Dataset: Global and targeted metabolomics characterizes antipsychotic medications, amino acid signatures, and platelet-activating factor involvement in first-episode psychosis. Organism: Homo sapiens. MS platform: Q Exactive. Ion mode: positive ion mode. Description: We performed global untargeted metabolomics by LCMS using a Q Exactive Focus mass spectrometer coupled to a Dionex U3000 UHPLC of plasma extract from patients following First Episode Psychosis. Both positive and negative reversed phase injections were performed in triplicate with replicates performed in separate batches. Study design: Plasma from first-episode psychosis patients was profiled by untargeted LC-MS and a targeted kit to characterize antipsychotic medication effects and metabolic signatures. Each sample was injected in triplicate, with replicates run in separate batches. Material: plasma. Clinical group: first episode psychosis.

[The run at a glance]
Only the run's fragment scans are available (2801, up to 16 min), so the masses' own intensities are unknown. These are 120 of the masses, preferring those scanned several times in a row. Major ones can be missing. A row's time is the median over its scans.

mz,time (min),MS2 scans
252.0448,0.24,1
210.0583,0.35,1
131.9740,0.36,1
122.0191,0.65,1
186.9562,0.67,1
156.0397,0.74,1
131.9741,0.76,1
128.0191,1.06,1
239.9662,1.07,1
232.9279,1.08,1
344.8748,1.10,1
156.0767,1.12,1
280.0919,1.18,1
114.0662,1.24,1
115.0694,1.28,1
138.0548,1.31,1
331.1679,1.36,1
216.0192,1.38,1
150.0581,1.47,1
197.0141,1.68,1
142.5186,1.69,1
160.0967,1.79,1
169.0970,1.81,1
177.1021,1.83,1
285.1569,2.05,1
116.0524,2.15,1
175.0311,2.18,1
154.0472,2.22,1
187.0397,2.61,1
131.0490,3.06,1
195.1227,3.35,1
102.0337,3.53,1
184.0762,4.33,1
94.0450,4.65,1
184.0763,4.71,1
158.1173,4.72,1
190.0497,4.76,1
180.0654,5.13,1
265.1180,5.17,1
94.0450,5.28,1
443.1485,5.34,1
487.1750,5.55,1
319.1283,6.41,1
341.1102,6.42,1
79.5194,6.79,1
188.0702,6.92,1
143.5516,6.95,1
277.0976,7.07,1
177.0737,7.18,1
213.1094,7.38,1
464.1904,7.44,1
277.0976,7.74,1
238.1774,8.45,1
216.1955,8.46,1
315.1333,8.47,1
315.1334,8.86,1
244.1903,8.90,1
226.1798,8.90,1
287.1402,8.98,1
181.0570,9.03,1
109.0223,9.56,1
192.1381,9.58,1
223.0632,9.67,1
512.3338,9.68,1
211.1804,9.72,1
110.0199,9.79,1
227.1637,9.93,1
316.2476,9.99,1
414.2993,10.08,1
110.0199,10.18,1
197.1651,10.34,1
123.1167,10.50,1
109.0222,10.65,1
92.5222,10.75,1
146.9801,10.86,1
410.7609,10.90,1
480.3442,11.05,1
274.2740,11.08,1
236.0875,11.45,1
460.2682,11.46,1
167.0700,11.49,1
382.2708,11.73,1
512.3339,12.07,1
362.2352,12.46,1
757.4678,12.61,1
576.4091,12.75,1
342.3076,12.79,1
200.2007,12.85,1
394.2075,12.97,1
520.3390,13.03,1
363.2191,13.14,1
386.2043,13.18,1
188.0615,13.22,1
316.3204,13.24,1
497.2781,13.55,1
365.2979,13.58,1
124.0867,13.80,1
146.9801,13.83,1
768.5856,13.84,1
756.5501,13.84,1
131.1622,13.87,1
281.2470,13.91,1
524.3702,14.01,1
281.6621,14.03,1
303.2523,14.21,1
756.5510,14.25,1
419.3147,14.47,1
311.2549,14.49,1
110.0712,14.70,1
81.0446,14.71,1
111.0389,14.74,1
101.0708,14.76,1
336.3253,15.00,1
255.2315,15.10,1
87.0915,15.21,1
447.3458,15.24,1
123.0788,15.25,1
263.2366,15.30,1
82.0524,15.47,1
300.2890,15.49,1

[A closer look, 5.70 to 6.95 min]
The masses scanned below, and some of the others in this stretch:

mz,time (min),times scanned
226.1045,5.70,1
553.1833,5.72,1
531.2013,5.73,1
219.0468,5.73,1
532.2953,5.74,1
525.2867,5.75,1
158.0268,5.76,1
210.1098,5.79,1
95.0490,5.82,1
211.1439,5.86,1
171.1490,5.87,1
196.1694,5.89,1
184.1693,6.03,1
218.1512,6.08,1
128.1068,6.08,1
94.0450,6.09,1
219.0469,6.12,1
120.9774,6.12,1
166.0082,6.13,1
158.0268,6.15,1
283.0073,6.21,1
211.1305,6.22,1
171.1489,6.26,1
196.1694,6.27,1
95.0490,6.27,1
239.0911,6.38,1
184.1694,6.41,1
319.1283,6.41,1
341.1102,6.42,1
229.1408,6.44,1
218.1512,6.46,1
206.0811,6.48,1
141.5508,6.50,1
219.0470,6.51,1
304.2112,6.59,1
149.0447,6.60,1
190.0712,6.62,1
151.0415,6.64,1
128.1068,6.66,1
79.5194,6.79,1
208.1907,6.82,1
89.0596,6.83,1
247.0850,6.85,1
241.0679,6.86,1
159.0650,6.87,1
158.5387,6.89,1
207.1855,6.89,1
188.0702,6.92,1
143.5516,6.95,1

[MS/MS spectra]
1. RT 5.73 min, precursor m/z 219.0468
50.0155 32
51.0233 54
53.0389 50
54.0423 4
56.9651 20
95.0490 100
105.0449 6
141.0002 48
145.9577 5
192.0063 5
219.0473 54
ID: C12H10O2S, seen as [M+H]+; assigned to Diphenylsulfone, O=S(=O)(c1ccccc1)c1ccccc1. Confidence 0.92.
Annotated peaks:
- m/z 50.0155 C4H2+•
- m/z 51.0233 C4H3+
- m/z 53.0389 C4H5+
- m/z 95.0490 C6H7O+
- m/z 141.0002 C6H5O2S+ from *S(=O)(=O)c1ccccc1
- m/z 219.0473 C12H11O2S+ (precursor)
Candidates for C12H10O2S [M+H]+, with the chance of each:
- Diphenylsulfone, O=S(=O)(c1ccccc1)c1ccccc1 0.92
- none of these 0.08

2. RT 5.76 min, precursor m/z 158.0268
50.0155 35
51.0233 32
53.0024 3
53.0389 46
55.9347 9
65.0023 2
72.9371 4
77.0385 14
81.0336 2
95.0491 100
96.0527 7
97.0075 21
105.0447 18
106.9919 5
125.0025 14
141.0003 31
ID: C6H7NO2S, [M+H]+: Benzenesulfonamide or an isomer (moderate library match). NS(=O)(=O)c1ccccc1.
Annotated peaks:
- m/z 50.0155 C4H2+•
- m/z 51.0233 C4H3+
- m/z 53.0389 C4H5+
- m/z 65.0023 C4HO+ (C2H7NOS lost)
- m/z 77.0385 C6H5+ (H3NO2S lost)
- m/z 81.0336 C5H5O+ (CH3NOS lost)
- m/z 95.0491 C6H7O+ (HNOS lost)

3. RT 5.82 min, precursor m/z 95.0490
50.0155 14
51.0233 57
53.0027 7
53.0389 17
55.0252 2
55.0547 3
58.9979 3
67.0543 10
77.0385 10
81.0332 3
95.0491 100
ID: Composition C6H7O+; not identified further. Confidence 1.00.
Annotated peaks:
- m/z 50.0155 C4H2+•
- m/z 51.0233 C4H3+ (C2H4O lost)
- m/z 53.0027 C3HO+ (C3H6 lost)
- m/z 53.0389 C4H5+ (C2H2O lost)
- m/z 67.0543 C5H7+ (CO lost)
- m/z 77.0385 C6H5+ (H2O lost)
- m/z 81.0332 C5H5O+ (CH2 lost)
- m/z 95.0491 C6H7O+ (precursor)

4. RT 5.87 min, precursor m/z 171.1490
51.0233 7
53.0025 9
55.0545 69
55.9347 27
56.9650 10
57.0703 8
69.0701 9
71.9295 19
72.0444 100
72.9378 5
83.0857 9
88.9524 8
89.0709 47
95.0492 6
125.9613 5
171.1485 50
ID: Likely formula C9H18N2O ([M+H]+, ion C9H19N2O+). Confidence 0.94.
Annotated peaks:
- m/z 51.0233 C4H3+
- m/z 53.0025 C3HO+
- m/z 55.0545 C4H7+
- m/z 57.0703 C4H9+
- m/z 69.0701 C5H9+
- m/z 72.0444 C3H6NO+ (C6H13N lost)
- m/z 83.0857 C6H11+ (C3H8N2O lost)
- m/z 89.0709 C3H9N2O+ (C6H10 lost)
- m/z 171.1485 C9H19N2O+ (precursor)
Candidates for C9H18N2O [M+H]+, with the chance of each:
- 3-Cyclohexyl-1,1-dimethylurea, CN(C)C(=O)NC1CCCCC1 0.30
- N,N,4,4,6-pentamethyl-5,6-dihydro-1,3-oxazin-2-amine, CC1CC(C)(C)N=C(N(C)C)O1 0.03
- none of these 0.67

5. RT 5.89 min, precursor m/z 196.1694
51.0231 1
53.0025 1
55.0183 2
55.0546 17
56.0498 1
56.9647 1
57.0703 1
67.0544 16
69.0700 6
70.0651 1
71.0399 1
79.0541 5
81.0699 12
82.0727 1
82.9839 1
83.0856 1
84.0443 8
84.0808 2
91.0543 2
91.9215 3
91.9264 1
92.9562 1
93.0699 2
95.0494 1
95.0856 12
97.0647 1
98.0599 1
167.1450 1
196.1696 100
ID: Likely formula C12H21NO ([M+H]+, ion C12H22NO+). Confidence 0.74.
Annotated peaks:
- m/z 51.0231 C4H3+
- m/z 53.0025 C3HO+
- m/z 55.0183 C3H3O+
- m/z 55.0546 C4H7+
- m/z 56.0498 C3H6N+
- m/z 57.0703 C4H9+
- m/z 67.0544 C5H7+
- m/z 69.0700 C5H9+
- m/z 70.0651 C4H8N+
- m/z 79.0541 C6H7+
- m/z 81.0699 C6H9+
- m/z 83.0856 C6H11+
- m/z 84.0443 C4H6NO+
- m/z 84.0808 C5H10N+
- m/z 91.0543 C7H7+
- m/z 93.0699 C7H9+
- m/z 95.0494 C6H7O+
- m/z 95.0856 C7H11+
- m/z 97.0647 C6H9O+ (C6H13N lost)
- m/z 98.0599 C5H8NO+ (C7H14 lost)
- m/z 196.1696 C12H22NO+ (precursor)
Candidates for C12H21NO [M+H]+, with the chance of each:
- 5-[(E)-oct-1-enyl]pyrrolidin-2-one, CCCCCCC=CC1CCC(=O)N1 0.16
- none of these 0.84

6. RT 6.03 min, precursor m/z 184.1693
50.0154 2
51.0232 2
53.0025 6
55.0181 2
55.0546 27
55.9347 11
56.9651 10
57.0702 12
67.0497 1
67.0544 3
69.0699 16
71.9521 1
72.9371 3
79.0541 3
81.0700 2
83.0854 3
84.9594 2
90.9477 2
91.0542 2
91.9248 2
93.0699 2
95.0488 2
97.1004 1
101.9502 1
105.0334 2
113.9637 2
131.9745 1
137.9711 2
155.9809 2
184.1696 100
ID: Composition C11H22NO+; not identified further. Confidence 0.98.
Annotated peaks:
- m/z 51.0232 C4H3+
- m/z 53.0025 C3HO+
- m/z 55.0181 C3H3O+
- m/z 55.0546 C4H7+
- m/z 57.0702 C4H9+
- m/z 67.0544 C5H7+
- m/z 69.0699 C5H9+
- m/z 79.0541 C6H7+
- m/z 81.0700 C6H9+
- m/z 83.0854 C6H11+
- m/z 91.0542 C7H7+
- m/z 93.0699 C7H9+
- m/z 95.0488 C6H7O+
- m/z 97.1004 C7H13+ (C4H9NO lost)
- m/z 184.1696 C11H22NO+ (precursor)

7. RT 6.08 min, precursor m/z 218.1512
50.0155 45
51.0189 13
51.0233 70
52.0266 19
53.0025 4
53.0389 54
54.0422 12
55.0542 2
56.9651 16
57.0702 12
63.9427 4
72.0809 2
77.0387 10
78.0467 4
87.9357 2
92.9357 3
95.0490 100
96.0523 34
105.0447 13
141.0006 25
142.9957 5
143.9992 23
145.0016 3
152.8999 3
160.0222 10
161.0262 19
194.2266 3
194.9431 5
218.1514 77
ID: Composition C12H21NNaO+; not identified further. Another ion of the same compound would help confirm this. Confidence 0.97.
Annotated peaks:
- m/z 50.0155 C4H2+•
- m/z 51.0233 C4H3+
- m/z 53.0389 C4H5+
- m/z 57.0702 C4H9+
- m/z 77.0387 C6H5+
- m/z 95.0490 C6H7O+
- m/z 218.1514 C12H21NNaO+ (precursor)

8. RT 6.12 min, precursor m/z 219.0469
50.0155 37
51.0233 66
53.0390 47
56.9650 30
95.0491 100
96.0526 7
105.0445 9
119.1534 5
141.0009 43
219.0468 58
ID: C12H10O2S, seen as [M+H]+; assigned to Diphenylsulfone, O=S(=O)(c1ccccc1)c1ccccc1. Confidence 0.93. Class: Benzene and substituted derivatives.
Annotated peaks:
- m/z 50.0155 C4H2+•
- m/z 51.0233 C4H3+
- m/z 53.0390 C4H5+
- m/z 95.0491 C6H7O+
- m/z 141.0009 C6H5O2S+ from *S(=O)(=O)c1ccccc1
- m/z 219.0468 C12H11O2S+ (precursor)
Candidates for C12H10O2S [M+H]+, with the chance of each:
- Diphenylsulfone, O=S(=O)(c1ccccc1)c1ccccc1 0.93
- none of these 0.07

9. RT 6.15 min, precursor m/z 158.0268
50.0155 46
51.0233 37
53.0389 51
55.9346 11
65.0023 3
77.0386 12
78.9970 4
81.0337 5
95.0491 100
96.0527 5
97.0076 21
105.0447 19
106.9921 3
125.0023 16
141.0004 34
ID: Level 3: C6H7NO2S | [M+H]+ | Benzenesulfonamide or isomer | NS(=O)(=O)c1ccccc1.
Annotated peaks:
- m/z 50.0155 C4H2+•
- m/z 51.0233 C4H3+
- m/z 53.0389 C4H5+
- m/z 65.0023 C4HO+ (C2H7NOS lost)
- m/z 77.0386 C6H5+ (H3NO2S lost)
- m/z 81.0337 C5H5O+ (CH3NOS lost)
- m/z 95.0491 C6H7O+ (HNOS lost)

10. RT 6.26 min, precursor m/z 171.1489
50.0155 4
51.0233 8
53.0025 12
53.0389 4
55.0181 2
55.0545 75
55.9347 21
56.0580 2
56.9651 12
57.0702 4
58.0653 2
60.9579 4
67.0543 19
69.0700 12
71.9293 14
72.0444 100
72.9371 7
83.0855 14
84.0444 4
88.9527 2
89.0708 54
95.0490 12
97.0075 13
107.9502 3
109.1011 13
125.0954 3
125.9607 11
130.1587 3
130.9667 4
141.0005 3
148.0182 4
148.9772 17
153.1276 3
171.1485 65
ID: Likely formula C9H18N2O ([M+H]+, ion C9H19N2O+). Confidence 0.95.
Annotated peaks:
- m/z 51.0233 C4H3+
- m/z 53.0025 C3HO+
- m/z 53.0389 C4H5+
- m/z 55.0545 C4H7+
- m/z 67.0543 C5H7+
- m/z 69.0700 C5H9+
- m/z 72.0444 C3H6NO+ (C6H13N lost)
- m/z 83.0855 C6H11+ (C3H8N2O lost)
- m/z 89.0708 C3H9N2O+ (C6H10 lost)
- m/z 109.1011 C8H13+ (CH6N2O lost)
- m/z 171.1485 C9H19N2O+ (precursor)
Candidates for C9H18N2O [M+H]+, with the chance of each:
- 3-Cyclohexyl-1,1-dimethylurea, CN(C)C(=O)NC1CCCCC1 0.31
- N,N,4,4,6-pentamethyl-5,6-dihydro-1,3-oxazin-2-amine, CC1CC(C)(C)N=C(N(C)C)O1 0.03
- none of these 0.66

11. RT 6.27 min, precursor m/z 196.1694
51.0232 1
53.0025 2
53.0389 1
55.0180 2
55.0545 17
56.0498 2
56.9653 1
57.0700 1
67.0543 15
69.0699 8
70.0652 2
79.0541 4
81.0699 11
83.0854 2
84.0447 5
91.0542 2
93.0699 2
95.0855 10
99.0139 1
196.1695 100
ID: Likely formula C12H21NO ([M+H]+, ion C12H22NO+). Confidence 0.75.
Annotated peaks:
- m/z 51.0232 C4H3+
- m/z 53.0025 C3HO+
- m/z 53.0389 C4H5+
- m/z 55.0180 C3H3O+
- m/z 55.0545 C4H7+
- m/z 56.0498 C3H6N+
- m/z 57.0700 C4H9+
- m/z 67.0543 C5H7+
- m/z 69.0699 C5H9+
- m/z 70.0652 C4H8N+
- m/z 79.0541 C6H7+
- m/z 81.0699 C6H9+
- m/z 83.0854 C6H11+
- m/z 84.0447 C4H6NO+
- m/z 91.0542 C7H7+
- m/z 93.0699 C7H9+
- m/z 95.0855 C7H11+
- m/z 196.1695 C12H22NO+ (precursor)
Candidates for C12H21NO [M+H]+, with the chance of each:
- 5-[(E)-oct-1-enyl]pyrrolidin-2-one, CCCCCCC=CC1CCC(=O)N1 0.17
- none of these 0.83

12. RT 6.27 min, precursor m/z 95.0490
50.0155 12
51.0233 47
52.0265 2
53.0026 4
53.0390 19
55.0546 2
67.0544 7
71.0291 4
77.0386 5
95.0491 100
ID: Composition C6H7O+; not identified further. Confidence 1.00. Class: Phenols.
Annotated peaks:
- m/z 50.0155 C4H2+•
- m/z 51.0233 C4H3+ (C2H4O lost)
- m/z 53.0026 C3HO+ (C3H6 lost)
- m/z 53.0390 C4H5+ (C2H2O lost)
- m/z 67.0544 C5H7+ (CO lost)
- m/z 77.0386 C6H5+ (H2O lost)
- m/z 95.0491 C6H7O+ (precursor)

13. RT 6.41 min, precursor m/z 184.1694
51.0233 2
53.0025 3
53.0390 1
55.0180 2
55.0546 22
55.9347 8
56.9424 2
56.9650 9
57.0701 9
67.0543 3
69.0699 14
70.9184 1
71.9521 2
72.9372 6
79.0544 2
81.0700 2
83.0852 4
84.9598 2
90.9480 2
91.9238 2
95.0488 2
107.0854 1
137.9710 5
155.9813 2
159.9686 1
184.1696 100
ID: Composition C11H22NO+; not identified further. Confidence 0.98.
Annotated peaks:
- m/z 51.0233 C4H3+
- m/z 53.0025 C3HO+
- m/z 53.0390 C4H5+
- m/z 55.0180 C3H3O+
- m/z 55.0546 C4H7+
- m/z 57.0701 C4H9+
- m/z 67.0543 C5H7+
- m/z 69.0699 C5H9+
- m/z 79.0544 C6H7+
- m/z 81.0700 C6H9+
- m/z 83.0852 C6H11+
- m/z 95.0488 C6H7O+
- m/z 107.0854 C8H11+
- m/z 184.1696 C11H22NO+ (precursor)

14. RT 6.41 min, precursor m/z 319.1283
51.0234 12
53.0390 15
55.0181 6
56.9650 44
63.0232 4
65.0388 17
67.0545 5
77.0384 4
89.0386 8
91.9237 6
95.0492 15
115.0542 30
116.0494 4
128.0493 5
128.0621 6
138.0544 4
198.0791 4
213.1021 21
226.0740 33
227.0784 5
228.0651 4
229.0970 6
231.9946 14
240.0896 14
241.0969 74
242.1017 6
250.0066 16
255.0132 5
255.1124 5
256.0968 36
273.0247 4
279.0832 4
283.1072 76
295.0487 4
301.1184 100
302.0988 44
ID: Likely formula C16H18N2O5 ([M+H]+, ion C16H19N2O5+). Confidence 0.95.
Annotated peaks:
- m/z 51.0234 C4H3+
- m/z 53.0390 C4H5+
- m/z 55.0181 C3H3O+
- m/z 63.0232 C5H3+
- m/z 65.0388 C5H5+
- m/z 67.0545 C5H7+
- m/z 89.0386 C7H5+
- m/z 95.0492 C6H7O+
- m/z 115.0542 C9H7+
- m/z 116.0494 C8H6N+
- m/z 128.0493 C9H6N+
- m/z 213.1021 C13H13N2O+
- m/z 226.0740 C13H10N2O2+•
- m/z 228.0651 C13H10NO3+ (C3H9NO2 lost)
- m/z 229.0970 C13H13N2O2+ (C3H6O3 lost)
- m/z 240.0896 C14H12N2O2+•
- m/z 241.0969 C14H13N2O2+ (C2H6O3 lost)
- m/z 255.1124 C15H15N2O2+ (CH2O2 + H2O lost)
- m/z 256.0968 C15H14NO3+ (CH5NO2 lost)
- m/z 283.1072 C16H15N2O3+ (2 H2O lost)
- m/z 301.1184 C16H17N2O4+ (H2O lost)
Candidates for C16H18N2O5 [M+H]+, with the chance of each:
- C=CC1=C(C)C(=O)NC1(O)C=C1NC(=O)C(CCC(=O)O)=C1C 0.07
- C=CC1=C(C)C(O)(C=C2NC(=O)C(CCC(=O)O)=C2C)NC1=O 0.04
- none of these 0.89

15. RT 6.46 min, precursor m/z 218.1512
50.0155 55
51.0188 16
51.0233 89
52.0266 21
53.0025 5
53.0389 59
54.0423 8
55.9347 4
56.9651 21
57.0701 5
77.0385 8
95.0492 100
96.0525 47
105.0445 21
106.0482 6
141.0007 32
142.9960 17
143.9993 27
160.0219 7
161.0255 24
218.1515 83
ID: Composition C12H21NNaO+; not identified further. Another ion of the same compound would help confirm this. Confidence 0.97.
Annotated peaks:
- m/z 50.0155 C4H2+•
- m/z 51.0233 C4H3+
- m/z 53.0025 C3HO+
- m/z 53.0389 C4H5+
- m/z 57.0701 C4H9+
- m/z 77.0385 C6H5+
- m/z 95.0492 C6H7O+
- m/z 218.1515 C12H21NNaO+ (precursor)

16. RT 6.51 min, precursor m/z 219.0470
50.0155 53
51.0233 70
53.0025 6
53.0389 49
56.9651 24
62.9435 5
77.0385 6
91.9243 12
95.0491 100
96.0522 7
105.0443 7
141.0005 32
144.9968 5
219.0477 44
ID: C12H10O2S, seen as [M+H]+; assigned to Diphenylsulfone, O=S(=O)(c1ccccc1)c1ccccc1. Confidence 0.93. Class: Benzene and substituted derivatives.
Annotated peaks:
- m/z 50.0155 C4H2+•
- m/z 51.0233 C4H3+
- m/z 53.0025 C3HO+
- m/z 53.0389 C4H5+
- m/z 77.0385 C6H5+ phenyl
- m/z 95.0491 C6H7O+
- m/z 141.0005 C6H5O2S+ from *S(=O)(=O)c1ccccc1
- m/z 219.0477 C12H11O2S+ (precursor)
Candidates for C12H10O2S [M+H]+, with the chance of each:
- Diphenylsulfone, O=S(=O)(c1ccccc1)c1ccccc1 0.93
- none of these 0.07

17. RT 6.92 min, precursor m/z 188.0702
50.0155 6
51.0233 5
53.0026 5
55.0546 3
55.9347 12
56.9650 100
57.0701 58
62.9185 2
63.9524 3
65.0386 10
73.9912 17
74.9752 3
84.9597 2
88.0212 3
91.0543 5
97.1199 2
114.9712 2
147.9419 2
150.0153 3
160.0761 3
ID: Best ion formula, uncertain: C11H10NO2+. The call may need more than this one scan. Some main peaks are unassigned, so the spectrum may be mixed.

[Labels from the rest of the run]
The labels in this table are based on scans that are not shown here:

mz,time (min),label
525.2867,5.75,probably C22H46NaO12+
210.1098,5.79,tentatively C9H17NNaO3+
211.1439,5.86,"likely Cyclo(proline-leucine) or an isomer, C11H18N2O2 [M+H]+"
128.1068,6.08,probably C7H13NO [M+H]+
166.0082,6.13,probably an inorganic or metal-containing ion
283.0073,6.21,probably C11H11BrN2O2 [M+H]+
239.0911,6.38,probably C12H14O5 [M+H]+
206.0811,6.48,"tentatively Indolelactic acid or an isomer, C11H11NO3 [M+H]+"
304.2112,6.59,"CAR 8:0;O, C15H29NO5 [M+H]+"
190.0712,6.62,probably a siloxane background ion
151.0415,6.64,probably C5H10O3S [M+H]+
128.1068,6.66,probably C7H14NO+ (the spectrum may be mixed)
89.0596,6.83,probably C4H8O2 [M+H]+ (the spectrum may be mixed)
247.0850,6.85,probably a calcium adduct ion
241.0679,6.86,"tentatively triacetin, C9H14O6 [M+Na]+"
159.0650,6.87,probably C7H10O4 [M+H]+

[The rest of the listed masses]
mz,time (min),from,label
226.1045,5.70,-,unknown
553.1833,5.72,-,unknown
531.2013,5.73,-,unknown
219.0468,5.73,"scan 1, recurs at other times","Diphenylsulfone, C12H10O2S [M+H]+, usually a lab contaminant (perhaps background, or a peak's tail)"
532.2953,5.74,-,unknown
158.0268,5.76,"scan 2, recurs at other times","tentatively Benzenesulfonamide or an isomer, C6H7NO2S [M+H]+ (perhaps background, or a peak's tail)"
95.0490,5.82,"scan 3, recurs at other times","C6H7O+ (perhaps background, or a peak's tail)"
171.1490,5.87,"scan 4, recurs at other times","probably C9H18N2O [M+H]+ (perhaps background, or a peak's tail)"
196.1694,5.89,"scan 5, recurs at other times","probably C12H21NO [M+H]+ (perhaps background, or a peak's tail)"
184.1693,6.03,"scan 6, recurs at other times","C11H22NO+ (perhaps background, or a peak's tail)"
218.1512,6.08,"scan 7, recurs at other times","probably C12H21NNaO+ (perhaps background, or a peak's tail)"
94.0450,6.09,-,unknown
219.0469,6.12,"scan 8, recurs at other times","Diphenylsulfone, C12H10O2S [M+H]+, usually a lab contaminant (perhaps background, or a peak's tail)"
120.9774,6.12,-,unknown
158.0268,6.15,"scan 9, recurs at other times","tentatively Benzenesulfonamide or an isomer, C6H7NO2S [M+H]+ (perhaps background, or a peak's tail)"
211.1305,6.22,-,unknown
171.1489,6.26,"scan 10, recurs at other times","probably C9H18N2O [M+H]+ (perhaps background, or a peak's tail)"
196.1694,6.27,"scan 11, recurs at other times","probably C12H21NO [M+H]+ (perhaps background, or a peak's tail)"
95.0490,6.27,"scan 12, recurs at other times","C6H7O+ (perhaps background, or a peak's tail)"
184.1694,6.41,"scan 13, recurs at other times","C11H22NO+ (perhaps background, or a peak's tail)"
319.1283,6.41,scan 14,probably C16H18N2O5 [M+H]+
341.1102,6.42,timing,probably [M+Na]+ of the molecule that gives 319.1283 (C16H18N2O5)
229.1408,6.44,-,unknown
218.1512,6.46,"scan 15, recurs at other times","probably C12H21NNaO+ (perhaps background, or a peak's tail)"
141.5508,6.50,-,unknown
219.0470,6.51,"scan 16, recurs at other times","Diphenylsulfone, C12H10O2S [M+H]+, usually a lab contaminant (perhaps background, or a peak's tail)"
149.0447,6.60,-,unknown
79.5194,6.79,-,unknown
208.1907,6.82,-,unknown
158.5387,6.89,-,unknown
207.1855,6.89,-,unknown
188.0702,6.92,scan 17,tentatively C11H10NO2+ (the spectrum may be mixed)
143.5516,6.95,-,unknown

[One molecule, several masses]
- At 6.41 min, 2 masses probably come from one molecule, C16H18N2O5: 319.1283 [M+H]+ and 341.1102 [M+Na]+.